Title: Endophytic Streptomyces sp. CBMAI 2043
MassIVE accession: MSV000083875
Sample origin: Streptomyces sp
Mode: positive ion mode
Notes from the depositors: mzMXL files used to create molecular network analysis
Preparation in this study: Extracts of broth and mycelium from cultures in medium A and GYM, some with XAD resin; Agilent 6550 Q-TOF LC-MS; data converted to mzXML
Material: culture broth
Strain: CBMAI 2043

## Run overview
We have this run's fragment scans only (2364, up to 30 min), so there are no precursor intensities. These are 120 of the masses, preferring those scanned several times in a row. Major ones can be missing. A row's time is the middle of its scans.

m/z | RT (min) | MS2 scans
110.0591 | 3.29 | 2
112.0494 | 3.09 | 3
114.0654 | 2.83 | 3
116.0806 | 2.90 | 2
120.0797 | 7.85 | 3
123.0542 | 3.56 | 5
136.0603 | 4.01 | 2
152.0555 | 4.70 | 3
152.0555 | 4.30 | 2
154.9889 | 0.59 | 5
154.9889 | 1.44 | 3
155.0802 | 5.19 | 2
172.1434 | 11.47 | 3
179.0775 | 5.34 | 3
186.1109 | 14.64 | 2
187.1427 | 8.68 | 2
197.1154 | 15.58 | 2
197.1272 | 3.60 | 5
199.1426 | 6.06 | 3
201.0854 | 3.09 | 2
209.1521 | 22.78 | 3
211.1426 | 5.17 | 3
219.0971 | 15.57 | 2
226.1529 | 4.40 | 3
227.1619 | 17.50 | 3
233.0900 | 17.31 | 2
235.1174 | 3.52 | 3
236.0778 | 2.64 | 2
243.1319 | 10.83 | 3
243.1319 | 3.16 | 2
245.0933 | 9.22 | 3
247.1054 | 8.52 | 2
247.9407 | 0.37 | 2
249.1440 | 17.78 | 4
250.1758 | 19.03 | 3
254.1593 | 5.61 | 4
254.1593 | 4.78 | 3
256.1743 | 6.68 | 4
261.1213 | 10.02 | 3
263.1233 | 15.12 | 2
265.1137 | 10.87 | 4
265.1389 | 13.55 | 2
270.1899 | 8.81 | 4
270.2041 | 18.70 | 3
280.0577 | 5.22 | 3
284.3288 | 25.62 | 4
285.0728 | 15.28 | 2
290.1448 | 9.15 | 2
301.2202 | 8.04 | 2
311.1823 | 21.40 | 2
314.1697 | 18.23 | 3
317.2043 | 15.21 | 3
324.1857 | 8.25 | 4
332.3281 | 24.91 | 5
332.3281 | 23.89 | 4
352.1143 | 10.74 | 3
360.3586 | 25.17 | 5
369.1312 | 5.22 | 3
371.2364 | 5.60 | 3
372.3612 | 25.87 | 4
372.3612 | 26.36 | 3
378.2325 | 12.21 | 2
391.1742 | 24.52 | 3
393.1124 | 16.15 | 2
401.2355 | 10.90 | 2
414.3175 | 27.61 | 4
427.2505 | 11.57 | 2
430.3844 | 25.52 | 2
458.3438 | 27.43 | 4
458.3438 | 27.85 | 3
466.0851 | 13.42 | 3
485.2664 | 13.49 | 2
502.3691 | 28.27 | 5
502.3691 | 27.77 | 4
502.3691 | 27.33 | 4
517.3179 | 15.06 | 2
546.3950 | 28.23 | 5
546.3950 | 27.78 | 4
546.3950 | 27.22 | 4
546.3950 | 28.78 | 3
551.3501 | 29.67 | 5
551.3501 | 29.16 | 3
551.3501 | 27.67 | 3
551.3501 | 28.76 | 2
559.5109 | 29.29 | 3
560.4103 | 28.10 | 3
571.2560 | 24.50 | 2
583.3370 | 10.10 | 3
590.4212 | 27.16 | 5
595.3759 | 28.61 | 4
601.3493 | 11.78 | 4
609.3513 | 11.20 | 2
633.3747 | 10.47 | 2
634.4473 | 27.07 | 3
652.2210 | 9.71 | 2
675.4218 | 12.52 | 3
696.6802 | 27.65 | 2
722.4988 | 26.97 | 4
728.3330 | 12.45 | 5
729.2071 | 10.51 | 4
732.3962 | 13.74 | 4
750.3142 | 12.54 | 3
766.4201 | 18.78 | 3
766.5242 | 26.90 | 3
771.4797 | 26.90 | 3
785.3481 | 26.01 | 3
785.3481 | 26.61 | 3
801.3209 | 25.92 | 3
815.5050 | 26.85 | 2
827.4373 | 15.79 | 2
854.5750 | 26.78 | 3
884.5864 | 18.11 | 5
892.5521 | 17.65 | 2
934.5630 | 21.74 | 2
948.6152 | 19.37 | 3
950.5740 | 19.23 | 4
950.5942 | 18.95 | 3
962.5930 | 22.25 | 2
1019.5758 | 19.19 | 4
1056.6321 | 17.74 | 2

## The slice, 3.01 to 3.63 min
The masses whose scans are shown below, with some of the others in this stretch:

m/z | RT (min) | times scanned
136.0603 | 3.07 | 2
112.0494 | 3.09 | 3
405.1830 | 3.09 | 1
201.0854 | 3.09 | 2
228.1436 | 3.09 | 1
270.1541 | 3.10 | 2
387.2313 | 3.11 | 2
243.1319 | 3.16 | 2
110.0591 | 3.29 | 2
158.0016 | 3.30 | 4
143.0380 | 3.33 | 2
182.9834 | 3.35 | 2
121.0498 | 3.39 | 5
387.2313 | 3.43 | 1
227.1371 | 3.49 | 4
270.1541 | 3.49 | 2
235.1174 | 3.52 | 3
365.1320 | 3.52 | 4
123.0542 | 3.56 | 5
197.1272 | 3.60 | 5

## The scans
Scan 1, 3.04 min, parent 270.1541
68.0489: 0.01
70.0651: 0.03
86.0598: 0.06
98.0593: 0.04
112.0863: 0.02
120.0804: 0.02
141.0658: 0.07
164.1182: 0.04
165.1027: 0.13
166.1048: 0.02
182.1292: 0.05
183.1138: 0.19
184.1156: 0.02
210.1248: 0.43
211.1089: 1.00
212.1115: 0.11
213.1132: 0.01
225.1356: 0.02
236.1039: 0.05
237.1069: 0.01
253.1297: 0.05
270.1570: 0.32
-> The ion is C11H20N5O3+.
Peaks:
- 86.0598 C4H8NO+ loss of C7H12N4O2
- 98.0593 C5H8NO+ loss of C6H12N4O2
- 141.0658 C6H9N2O2+ loss of C5H11N3O
- 164.1182 C9H14N3+ loss of C2H6N2O3
- 165.1027 C9H13N2O+ loss of C2H7N3O2
- 182.1292 C9H16N3O+ loss of C2H4N2O2
- 183.1138 C9H15N2O2+ loss of C2H5N3O
- 210.1248 C10H16N3O2+ loss of CH4N2O
- 211.1089 C10H15N2O3+ loss of CH5N3
- 253.1297 C11H17N4O3+ loss of NH3
- 270.1570 precursor

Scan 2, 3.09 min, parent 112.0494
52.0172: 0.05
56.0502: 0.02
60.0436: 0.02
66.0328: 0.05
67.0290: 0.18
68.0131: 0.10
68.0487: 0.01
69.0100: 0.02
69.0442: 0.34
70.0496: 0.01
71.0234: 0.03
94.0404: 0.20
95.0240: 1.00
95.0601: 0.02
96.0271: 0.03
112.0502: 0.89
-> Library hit: Cytosine; C4H5N3O; [M+H]+; Nc1ccnc(=O)[nH]1. Stereochemistry is not determined.
Peaks:
- 67.0290 C3H3N2+ loss of CH3NO
- 68.0131 C3H2NO+ loss of CH4N2
- 69.0442 C3H5N2+ loss of HNCO
- 71.0234 C2H3N2O+ loss of C2H3N
- 94.0404 C4H4N3+ loss of H2O
- 95.0240 C4H3N2O+ loss of NH3
- 112.0502 precursor

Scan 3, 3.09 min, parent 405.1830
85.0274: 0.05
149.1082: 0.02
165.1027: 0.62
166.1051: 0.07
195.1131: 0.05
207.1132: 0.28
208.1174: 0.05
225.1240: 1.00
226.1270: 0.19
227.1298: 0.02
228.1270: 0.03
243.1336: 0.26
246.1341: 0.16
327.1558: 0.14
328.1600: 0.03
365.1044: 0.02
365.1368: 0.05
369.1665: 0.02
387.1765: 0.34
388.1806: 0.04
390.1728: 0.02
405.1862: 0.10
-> C17H29N2O9+; most likely C17H28N2O9 as [M+H]+. No structure assigned.
Peaks:
- 165.1027 C9H13N2O+
- 195.1131 C10H15N2O2+
- 207.1132 C11H15N2O2+ loss of C6H14O7
- 225.1240 C11H17N2O3+ loss of C6H12O6
- 243.1336 C11H19N2O4+ loss of C6H10O5
- 246.1341 C11H20NO5+ loss of C6H9NO4
- 327.1558 C15H23N2O6+ loss of C2H6O3
- 387.1765 C17H27N2O8+ loss of H2O
- 405.1862 precursor

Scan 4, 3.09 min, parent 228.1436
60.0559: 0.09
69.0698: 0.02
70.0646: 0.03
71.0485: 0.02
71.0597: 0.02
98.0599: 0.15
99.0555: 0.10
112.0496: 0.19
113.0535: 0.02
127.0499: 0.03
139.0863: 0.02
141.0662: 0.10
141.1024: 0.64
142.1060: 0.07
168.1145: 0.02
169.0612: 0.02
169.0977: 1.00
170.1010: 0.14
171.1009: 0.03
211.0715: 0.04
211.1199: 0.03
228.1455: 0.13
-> C9H18N5O2+; most likely C9H17N5O2 as [M+H]+. No structure assigned. Class: Carboxylic acids and derivatives.
Ranked candidates for C9H17N5O2 [M+H]+:
- 0.15 CC1NC(=O)C(CCCNC(=N)N)NC1=O (in silico)
- 0.85 other
Peaks:
- 98.0599 C5H8NO+ loss of C4H10N4O
- 99.0555 C4H7N2O+ loss of C5H11N3O
- 141.0662 C6H9N2O2+ loss of C3H9N3
- 141.1024 C7H13N2O+ loss of C2H5N3O
- 169.0977 C8H13N2O2+ loss of CH5N3
- 228.1455 precursor

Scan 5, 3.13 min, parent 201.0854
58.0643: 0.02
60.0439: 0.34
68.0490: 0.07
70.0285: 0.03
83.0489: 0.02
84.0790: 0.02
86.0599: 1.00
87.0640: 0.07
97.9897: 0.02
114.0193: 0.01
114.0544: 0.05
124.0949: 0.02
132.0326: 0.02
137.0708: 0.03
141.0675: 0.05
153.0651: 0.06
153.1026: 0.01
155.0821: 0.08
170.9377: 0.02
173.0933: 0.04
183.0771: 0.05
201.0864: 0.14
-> C8H13N2O4+; most likely C8H12N2O4 as [M+H]+. No structure assigned.
Ranked candidates for C8H12N2O4 [M+H]+:
- 0.47 O=C1C(CO)N=C(O)C2CC(O)CN12
- 0.05 O=C1NC(CO)C(=O)N2CCOCC12
- 0.04 O=C1NC(CO)C(=O)N2CCC(O)C12 (in silico)
- 0.44 other
Peaks:
- 60.0439 C2H6NO+ loss of C6H7NO3
- 68.0490 C4H6N+ loss of C4H7NO4
- 86.0599 C4H8NO+ loss of C4H5NO3
- 114.0544 C5H8NO2+ loss of C3H5NO2
- 153.0651 C7H9N2O2+ loss of CH4O2
- 155.0821 C7H11N2O2+ loss of CH2O2
- 183.0771 C8H11N2O3+ loss of H2O
- 201.0864 precursor

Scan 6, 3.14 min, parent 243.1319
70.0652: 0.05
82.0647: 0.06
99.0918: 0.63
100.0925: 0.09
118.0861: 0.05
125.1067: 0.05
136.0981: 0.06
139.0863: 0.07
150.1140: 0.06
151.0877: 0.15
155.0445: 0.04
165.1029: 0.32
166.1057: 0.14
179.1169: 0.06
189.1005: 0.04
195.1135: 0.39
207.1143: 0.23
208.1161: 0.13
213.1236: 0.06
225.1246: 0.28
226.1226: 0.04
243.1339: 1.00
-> The ion is C11H19N2O4+.
Peaks:
- 70.0652 C4H8N+ loss of C7H11NO4
- 82.0647 C5H8N+ loss of C6H11NO4
- 99.0918 C5H11N2+ loss of C6H8O4
- 118.0861 C5H12NO2+ loss of C6H7NO2
- 125.1067 C7H13N2+ loss of C4H6O4
- 139.0863 C7H11N2O+ loss of C4H8O3
- 151.0877 C8H11N2O+ loss of C3H8O3
- 155.0445 C6H7N2O3+ loss of C5H12O
- 165.1029 C9H13N2O+ loss of C2H6O3
- 195.1135 C10H15N2O2+ loss of CH4O2
- 213.1236 C10H17N2O3+ loss of CH2O
- 225.1246 C11H17N2O3+ loss of H2O
- 243.1339 precursor

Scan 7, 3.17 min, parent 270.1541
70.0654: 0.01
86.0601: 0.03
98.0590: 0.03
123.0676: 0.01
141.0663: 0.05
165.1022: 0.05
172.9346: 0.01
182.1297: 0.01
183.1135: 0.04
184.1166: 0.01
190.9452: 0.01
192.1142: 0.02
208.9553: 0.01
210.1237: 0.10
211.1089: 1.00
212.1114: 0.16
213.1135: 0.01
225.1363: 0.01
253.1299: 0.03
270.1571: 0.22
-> C11H20N5O3+; most likely C11H19N5O3 as [M+H]+. No structure assigned. Class: Carboxylic acids and derivatives.
Ranked candidates for C11H19N5O3 [M+H]+:
- 0.15 N=C(N)NCCCC1NC(=O)C2CC(O)CN2C1=O (in silico)
- 0.03 NC(N)=NCCCC1NC2CCC(C(=O)O)N2C1=O (in silico)
- 0.82 other
Peaks:
- 141.0663 C6H9N2O2+ loss of C5H11N3O
- 165.1022 C9H13N2O+ loss of C2H7N3O2
- 183.1135 C9H15N2O2+ loss of C2H5N3O
- 210.1237 C10H16N3O2+ loss of CH4N2O
- 211.1089 C10H15N2O3+ loss of CH5N3
- 270.1571 precursor

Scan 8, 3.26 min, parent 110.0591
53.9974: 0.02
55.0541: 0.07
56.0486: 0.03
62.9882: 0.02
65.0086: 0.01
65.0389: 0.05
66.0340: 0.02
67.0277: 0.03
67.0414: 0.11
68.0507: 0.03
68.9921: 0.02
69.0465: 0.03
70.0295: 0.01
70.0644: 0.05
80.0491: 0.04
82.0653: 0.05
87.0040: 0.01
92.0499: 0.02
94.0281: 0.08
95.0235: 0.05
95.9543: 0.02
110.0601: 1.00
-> C6H8NO+; most likely C6H7NO as [M+H]+. No structure assigned.
Ranked candidates for C6H7NO [M+H]+:
- 0.32 6-Methyl-3-hydroxypyridine, Cc1ccc(O)cn1
- 0.07 3-Hydroxy-2-methylpyridine, Cc1ncccc1O
- 0.61 other
Peaks:
- 53.9974 C2NO+ loss of C4H8
- 55.0541 C4H7+ loss of C2HNO
- 56.0486 C3H6N+ loss of C3H2O
- 65.0389 C5H5+ loss of CH3NO
- 66.0340 C4H4N+ loss of C2H4O
- 70.0295 C3H4NO+ loss of C3H4
- 80.0491 C5H6N+ loss of CH2O
- 82.0653 C5H8N+ loss of CO
- 92.0499 C6H6N+ loss of H2O
- 94.0281 C5H4NO+ loss of CH4
- 110.0601 precursor

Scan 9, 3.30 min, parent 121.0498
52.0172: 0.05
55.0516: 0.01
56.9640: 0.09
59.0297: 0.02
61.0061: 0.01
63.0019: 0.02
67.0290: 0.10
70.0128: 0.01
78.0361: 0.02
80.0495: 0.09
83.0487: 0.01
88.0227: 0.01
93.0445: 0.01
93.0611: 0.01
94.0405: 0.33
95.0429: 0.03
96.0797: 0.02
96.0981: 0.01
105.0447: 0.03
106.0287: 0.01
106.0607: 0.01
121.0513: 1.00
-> [M+H]+ of C5H4N4; best candidate, uncertain: Purine, c1ncc2nc[nH]c2n1. A better scan would help confirm this.
Ranked candidates for C5H4N4 [M+H]+:
- 0.67 Purine, c1ncc2nc[nH]c2n1
- 0.33 other
Peaks:
- 67.0290 C3H3N2+ loss of C2H2N2
- 94.0405 C4H4N3+ loss of HCN
- 121.0513 precursor

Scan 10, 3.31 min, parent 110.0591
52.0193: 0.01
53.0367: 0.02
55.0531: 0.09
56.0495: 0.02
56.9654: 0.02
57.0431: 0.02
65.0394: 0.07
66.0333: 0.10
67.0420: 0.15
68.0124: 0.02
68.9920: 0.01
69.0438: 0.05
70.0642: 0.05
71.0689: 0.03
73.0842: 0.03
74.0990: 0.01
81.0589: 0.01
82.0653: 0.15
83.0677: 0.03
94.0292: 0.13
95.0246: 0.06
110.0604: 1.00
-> C6H8NO+; most likely C6H7NO as [M+H]+. No structure assigned.
Ranked candidates for C6H7NO [M+H]+:
- 0.16 6-Methyl-3-hydroxypyridine, Cc1ccc(O)cn1
- 0.07 3-Hydroxy-2-methylpyridine, Cc1ncccc1O
- 0.07 1-Methyl-2-pyridone, Cn1ccccc1=O
- 0.70 other
Peaks:
- 56.0495 C3H6N+ loss of C3H2O
- 65.0394 C5H5+ loss of CH3NO
- 66.0333 C4H4N+ loss of C2H4O
- 68.0124 C3H2NO+ loss of C3H6
- 82.0653 C5H8N+ loss of CO
- 94.0292 C5H4NO+ loss of CH4
- 110.0604 precursor

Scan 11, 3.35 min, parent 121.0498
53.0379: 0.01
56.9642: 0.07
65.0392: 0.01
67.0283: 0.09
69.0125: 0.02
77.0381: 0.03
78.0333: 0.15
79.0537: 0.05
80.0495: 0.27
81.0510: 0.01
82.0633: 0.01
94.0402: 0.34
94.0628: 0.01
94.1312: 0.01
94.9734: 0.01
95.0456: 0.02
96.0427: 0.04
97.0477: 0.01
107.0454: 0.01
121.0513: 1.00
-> [M+H]+ of C5H4N4, probably Purine, c1ncc2nc[nH]c2n1.

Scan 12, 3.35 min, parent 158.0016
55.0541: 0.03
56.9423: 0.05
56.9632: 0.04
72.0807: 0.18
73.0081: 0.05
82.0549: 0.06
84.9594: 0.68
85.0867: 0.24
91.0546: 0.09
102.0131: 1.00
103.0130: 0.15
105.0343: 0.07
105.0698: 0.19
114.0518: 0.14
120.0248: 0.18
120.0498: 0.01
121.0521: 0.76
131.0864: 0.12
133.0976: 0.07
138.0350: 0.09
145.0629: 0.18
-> No annotation.

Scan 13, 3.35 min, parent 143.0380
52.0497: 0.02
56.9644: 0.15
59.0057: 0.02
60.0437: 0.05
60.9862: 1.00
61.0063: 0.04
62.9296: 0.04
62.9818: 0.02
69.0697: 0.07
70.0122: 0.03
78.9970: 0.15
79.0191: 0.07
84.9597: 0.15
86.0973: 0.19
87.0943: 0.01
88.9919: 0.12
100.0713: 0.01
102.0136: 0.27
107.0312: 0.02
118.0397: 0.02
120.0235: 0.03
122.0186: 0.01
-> Small ions: 69.0697 C5H9+.

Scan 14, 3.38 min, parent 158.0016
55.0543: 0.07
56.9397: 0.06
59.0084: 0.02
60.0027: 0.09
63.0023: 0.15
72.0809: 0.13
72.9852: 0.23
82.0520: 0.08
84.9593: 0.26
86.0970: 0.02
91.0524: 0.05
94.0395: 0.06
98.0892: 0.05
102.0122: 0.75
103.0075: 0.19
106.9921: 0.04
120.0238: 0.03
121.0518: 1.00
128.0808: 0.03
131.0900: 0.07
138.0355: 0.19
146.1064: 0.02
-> Small ions: 94.0395 C4H4N3+.

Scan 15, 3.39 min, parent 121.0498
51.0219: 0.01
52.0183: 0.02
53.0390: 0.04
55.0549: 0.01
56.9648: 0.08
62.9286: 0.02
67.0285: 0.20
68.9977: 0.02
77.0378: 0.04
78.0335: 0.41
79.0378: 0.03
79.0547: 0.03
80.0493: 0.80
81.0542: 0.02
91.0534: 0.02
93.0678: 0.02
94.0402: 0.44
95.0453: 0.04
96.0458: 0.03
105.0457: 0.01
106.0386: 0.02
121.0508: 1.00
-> The ion is C5H5N4+.

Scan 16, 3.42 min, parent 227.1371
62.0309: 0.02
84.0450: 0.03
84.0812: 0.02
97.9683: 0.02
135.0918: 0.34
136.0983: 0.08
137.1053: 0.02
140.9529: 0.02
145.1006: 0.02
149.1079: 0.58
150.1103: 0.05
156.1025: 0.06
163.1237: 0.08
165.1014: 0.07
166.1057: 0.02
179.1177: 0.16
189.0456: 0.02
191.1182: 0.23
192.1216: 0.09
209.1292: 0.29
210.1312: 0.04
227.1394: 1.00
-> C11H19N2O3+; most likely C11H18N2O3 as [M+H]+. No structure assigned.
Peaks:
- 84.0450 C4H6NO+ loss of C7H13NO2
- 135.0918 C8H11N2+ loss of C3H8O3
- 149.1079 C9H13N2+ loss of C2H6O3
- 156.1025 C8H14NO2+ loss of C3H5NO
- 163.1237 C10H15N2+ loss of CH2O2 + H2O
- 179.1177 C10H15N2O+ loss of CH4O2
- 191.1182 C11H15N2O+ loss of 2 H2O
- 209.1292 C11H17N2O2+ loss of H2O
- 227.1394 precursor

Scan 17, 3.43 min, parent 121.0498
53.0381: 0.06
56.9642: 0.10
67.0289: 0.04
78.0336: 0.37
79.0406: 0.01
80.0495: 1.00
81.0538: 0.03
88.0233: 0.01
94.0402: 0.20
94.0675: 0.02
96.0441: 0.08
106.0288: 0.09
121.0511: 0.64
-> The ion is C5H5N4+.

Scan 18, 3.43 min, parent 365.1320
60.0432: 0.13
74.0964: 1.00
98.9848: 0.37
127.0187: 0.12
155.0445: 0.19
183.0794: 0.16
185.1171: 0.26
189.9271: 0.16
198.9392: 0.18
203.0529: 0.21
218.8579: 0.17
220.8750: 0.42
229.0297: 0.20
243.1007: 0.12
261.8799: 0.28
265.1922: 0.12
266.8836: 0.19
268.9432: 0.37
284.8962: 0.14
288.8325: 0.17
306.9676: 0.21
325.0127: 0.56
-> Small ions: 155.0445 C6H7N2O3+, 74.0964 C4H12N+.

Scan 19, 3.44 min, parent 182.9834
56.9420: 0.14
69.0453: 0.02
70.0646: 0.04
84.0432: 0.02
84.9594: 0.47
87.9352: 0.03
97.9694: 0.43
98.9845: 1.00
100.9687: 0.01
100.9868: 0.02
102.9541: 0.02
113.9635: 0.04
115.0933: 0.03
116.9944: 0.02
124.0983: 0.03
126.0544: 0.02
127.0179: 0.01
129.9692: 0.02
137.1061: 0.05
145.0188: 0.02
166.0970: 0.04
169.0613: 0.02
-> Likely inorganic or metal-containing ion.

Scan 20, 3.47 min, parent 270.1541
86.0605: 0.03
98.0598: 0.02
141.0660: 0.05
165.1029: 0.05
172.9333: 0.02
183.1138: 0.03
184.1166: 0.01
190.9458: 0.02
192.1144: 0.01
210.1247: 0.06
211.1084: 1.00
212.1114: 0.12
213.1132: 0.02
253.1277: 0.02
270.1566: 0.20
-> C11H20N5O3+; most likely C11H19N5O3 as [M+H]+. No structure assigned.
Ranked candidates for C11H19N5O3 [M+H]+:
- 0.15 N=C(N)NCCCC1NC(=O)C2CC(O)CN2C1=O (in silico)
- 0.03 NC(N)=NCCCC1NC2CCC(C(=O)O)N2C1=O (in silico)
- 0.82 other
Peaks:
- 141.0660 C6H9N2O2+ loss of C5H11N3O
- 165.1029 C9H13N2O+ loss of C2H7N3O2
- 210.1247 C10H16N3O2+ loss of CH4N2O
- 211.1084 C10H15N2O3+ loss of CH5N3
- 270.1566 precursor

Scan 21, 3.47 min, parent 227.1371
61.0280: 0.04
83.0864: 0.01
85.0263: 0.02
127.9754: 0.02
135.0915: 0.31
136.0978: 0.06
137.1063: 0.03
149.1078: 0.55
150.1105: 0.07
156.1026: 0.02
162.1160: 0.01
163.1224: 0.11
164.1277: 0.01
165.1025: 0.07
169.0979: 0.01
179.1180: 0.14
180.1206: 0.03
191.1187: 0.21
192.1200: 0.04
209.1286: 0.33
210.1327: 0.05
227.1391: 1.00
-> C11H19N2O3+; most likely C11H18N2O3 as [M+H]+. No structure assigned.
Peaks:
- 61.0280 C2H5O2+ loss of C9H14N2O
- 135.0915 C8H11N2+ loss of C3H8O3
- 136.0978 C5H14NO3+ loss of C6H5N
- 149.1078 C9H13N2+ loss of C2H6O3
- 156.1026 C8H14NO2+ loss of C3H5NO
- 163.1224 C10H15N2+ loss of CH2O2 + H2O
- 165.1025 C9H13N2O+ loss of C2H6O2
- 179.1180 C10H15N2O+ loss of CH4O2
- 191.1187 C11H15N2O+ loss of 2 H2O
- 209.1286 C11H17N2O2+ loss of H2O
- 227.1391 precursor

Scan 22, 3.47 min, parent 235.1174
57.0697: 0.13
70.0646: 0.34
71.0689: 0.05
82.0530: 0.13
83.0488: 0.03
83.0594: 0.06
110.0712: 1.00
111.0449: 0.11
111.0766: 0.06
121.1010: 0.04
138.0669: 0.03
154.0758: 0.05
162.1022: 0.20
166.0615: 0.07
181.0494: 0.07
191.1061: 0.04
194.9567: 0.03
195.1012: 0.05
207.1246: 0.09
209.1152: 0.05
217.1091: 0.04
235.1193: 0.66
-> The ion is C11H15N4O2+.
Peaks:
- 57.0697 C4H9+ loss of C7H6N4O2
- 70.0646 C4H8N+ loss of C7H7N3O2
- 110.0712 C5H8N3+ loss of C6H7NO2
- 111.0449 C6H7O2+ loss of C5H8N4
- 162.1022 C9H12N3+ loss of C2H3NO2
- 166.0615 C7H8N3O2+ loss of C4H7N
- 207.1246 C10H15N4O+ loss of CO
- 235.1193 precursor

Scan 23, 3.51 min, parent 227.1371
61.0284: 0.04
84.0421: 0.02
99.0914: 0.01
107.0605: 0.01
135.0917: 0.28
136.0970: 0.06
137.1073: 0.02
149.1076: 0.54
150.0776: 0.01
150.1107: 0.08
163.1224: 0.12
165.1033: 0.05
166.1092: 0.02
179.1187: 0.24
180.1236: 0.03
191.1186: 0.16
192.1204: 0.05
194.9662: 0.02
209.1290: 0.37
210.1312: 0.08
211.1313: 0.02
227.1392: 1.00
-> C11H19N2O3+; most likely C11H18N2O3 as [M+H]+. No structure assigned.
Peaks:
- 61.0284 C2H5O2+ loss of C9H14N2O
- 135.0917 C8H11N2+ loss of C3H8O3
- 149.1076 C9H13N2+ loss of C2H6O3
- 163.1224 C10H15N2+ loss of CH2O2 + H2O
- 165.1033 C9H13N2O+ loss of C2H6O2
- 179.1187 C10H15N2O+ loss of CH4O2
- 191.1186 C11H15N2O+ loss of 2 H2O
- 209.1290 C11H17N2O2+ loss of H2O
- 227.1392 precursor

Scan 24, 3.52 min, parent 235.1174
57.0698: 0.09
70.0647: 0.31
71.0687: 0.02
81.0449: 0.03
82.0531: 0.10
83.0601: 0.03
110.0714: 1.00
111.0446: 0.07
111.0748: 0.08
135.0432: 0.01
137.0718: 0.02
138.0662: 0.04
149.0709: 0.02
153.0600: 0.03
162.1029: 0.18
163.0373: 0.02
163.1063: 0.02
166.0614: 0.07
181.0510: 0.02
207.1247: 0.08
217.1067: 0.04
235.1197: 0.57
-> The ion is C11H15N4O2+. Class: Carboxylic acids and derivatives.
Peaks:
- 57.0698 C4H9+ loss of C7H6N4O2
- 70.0647 C4H8N+ loss of C7H7N3O2
- 110.0714 C5H8N3+ loss of C6H7NO2
- 111.0446 C6H7O2+ loss of C5H8N4
- 138.0662 C6H8N3O+ loss of C5H7NO
- 162.1029 C9H12N3+ loss of C2H3NO2
- 166.0614 C7H8N3O2+ loss of C4H7N
- 207.1247 C10H15N4O+ loss of CO
- 235.1197 precursor

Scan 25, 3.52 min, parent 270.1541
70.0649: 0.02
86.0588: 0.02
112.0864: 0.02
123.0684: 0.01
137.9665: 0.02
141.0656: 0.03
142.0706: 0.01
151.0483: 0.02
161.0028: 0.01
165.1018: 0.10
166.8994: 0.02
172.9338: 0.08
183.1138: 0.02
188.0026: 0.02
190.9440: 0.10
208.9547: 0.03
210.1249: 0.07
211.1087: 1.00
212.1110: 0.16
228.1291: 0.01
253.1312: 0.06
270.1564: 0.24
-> C11H20N5O3+; most likely C11H19N5O3 as [M+H]+. No structure assigned. Class: Carboxylic acids and derivatives.
Ranked candidates for C11H19N5O3 [M+H]+:
- 0.15 N=C(N)NCCCC1NC(=O)C2CC(O)CN2C1=O (in silico)
- 0.03 NC(N)=NCCCC1NC2CCC(C(=O)O)N2C1=O (in silico)
- 0.82 other
Peaks:
- 165.1018 C9H13N2O+ loss of C2H7N3O2
- 210.1249 C10H16N3O2+ loss of CH4N2O
- 211.1087 C10H15N2O3+ loss of CH5N3
- 253.1312 C11H17N4O3+ loss of NH3
- 270.1564 precursor

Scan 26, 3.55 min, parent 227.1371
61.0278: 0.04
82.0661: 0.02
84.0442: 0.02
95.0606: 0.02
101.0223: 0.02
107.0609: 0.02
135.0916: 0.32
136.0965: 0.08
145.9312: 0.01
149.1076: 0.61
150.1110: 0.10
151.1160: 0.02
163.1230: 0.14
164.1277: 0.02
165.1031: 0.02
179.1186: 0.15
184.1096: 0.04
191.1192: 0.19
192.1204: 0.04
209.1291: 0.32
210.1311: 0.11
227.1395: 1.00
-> C11H19N2O3+; most likely C11H18N2O3 as [M+H]+. No structure assigned.
Peaks:
- 61.0278 C2H5O2+ loss of C9H14N2O
- 135.0916 C8H11N2+ loss of C3H8O3
- 149.1076 C9H13N2+ loss of C2H6O3
- 163.1230 C10H15N2+ loss of CH2O2 + H2O
- 179.1186 C10H15N2O+ loss of CH4O2
- 191.1192 C11H15N2O+ loss of 2 H2O
- 209.1291 C11H17N2O2+ loss of H2O
- 227.1395 precursor

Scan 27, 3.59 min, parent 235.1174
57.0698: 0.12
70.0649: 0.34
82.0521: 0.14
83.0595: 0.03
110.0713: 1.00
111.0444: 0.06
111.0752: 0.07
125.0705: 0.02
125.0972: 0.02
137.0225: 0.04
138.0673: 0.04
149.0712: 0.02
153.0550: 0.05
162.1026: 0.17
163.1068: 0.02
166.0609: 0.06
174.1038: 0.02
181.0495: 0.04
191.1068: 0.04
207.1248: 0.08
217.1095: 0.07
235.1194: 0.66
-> The ion is C11H15N4O2+. Class: Carboxylic acids and derivatives.
Peaks:
- 57.0698 C4H9+ loss of C7H6N4O2
- 70.0649 C4H8N+ loss of C7H7N3O2
- 110.0713 C5H8N3+ loss of C6H7NO2
- 111.0444 C6H7O2+ loss of C5H8N4
- 162.1026 C9H12N3+ loss of C2H3NO2
- 166.0609 C7H8N3O2+ loss of C4H7N
- 207.1248 C10H15N4O+ loss of CO
- 217.1095 C11H13N4O+ loss of H2O
- 235.1194 precursor

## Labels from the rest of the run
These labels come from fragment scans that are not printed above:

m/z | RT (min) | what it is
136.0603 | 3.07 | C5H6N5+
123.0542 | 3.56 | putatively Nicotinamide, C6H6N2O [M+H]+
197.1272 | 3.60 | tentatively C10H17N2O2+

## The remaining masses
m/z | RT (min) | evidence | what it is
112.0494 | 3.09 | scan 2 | putatively Cytosine, C4H5N3O [M+H]+
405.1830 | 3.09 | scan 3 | probably C17H28N2O9 [M+H]+
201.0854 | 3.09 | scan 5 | probably C8H12N2O4 [M+H]+
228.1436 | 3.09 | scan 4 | probably C9H17N5O2 [M+H]+
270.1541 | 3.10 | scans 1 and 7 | probably C11H19N5O3 [M+H]+
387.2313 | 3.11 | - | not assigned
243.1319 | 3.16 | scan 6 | C11H19N2O4+
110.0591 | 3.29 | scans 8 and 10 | probably C6H7NO [M+H]+
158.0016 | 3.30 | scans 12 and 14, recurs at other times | not assigned (perhaps background, or a peak's tail)
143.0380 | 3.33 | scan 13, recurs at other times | not assigned (perhaps background, or a peak's tail)
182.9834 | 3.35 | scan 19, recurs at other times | probably an inorganic or metal-containing ion (perhaps background, or a peak's tail)
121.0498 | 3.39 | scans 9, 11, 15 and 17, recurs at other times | likely Purine, C5H4N4 [M+H]+ (perhaps background, or a peak's tail)
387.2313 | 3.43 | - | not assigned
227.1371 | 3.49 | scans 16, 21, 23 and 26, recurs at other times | probably C11H18N2O3 [M+H]+ (perhaps background, or a peak's tail)
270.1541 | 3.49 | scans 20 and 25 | probably C11H19N5O3 [M+H]+
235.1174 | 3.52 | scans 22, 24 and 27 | C11H15N4O2+
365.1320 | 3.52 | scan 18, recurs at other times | not assigned (perhaps background, or a peak's tail)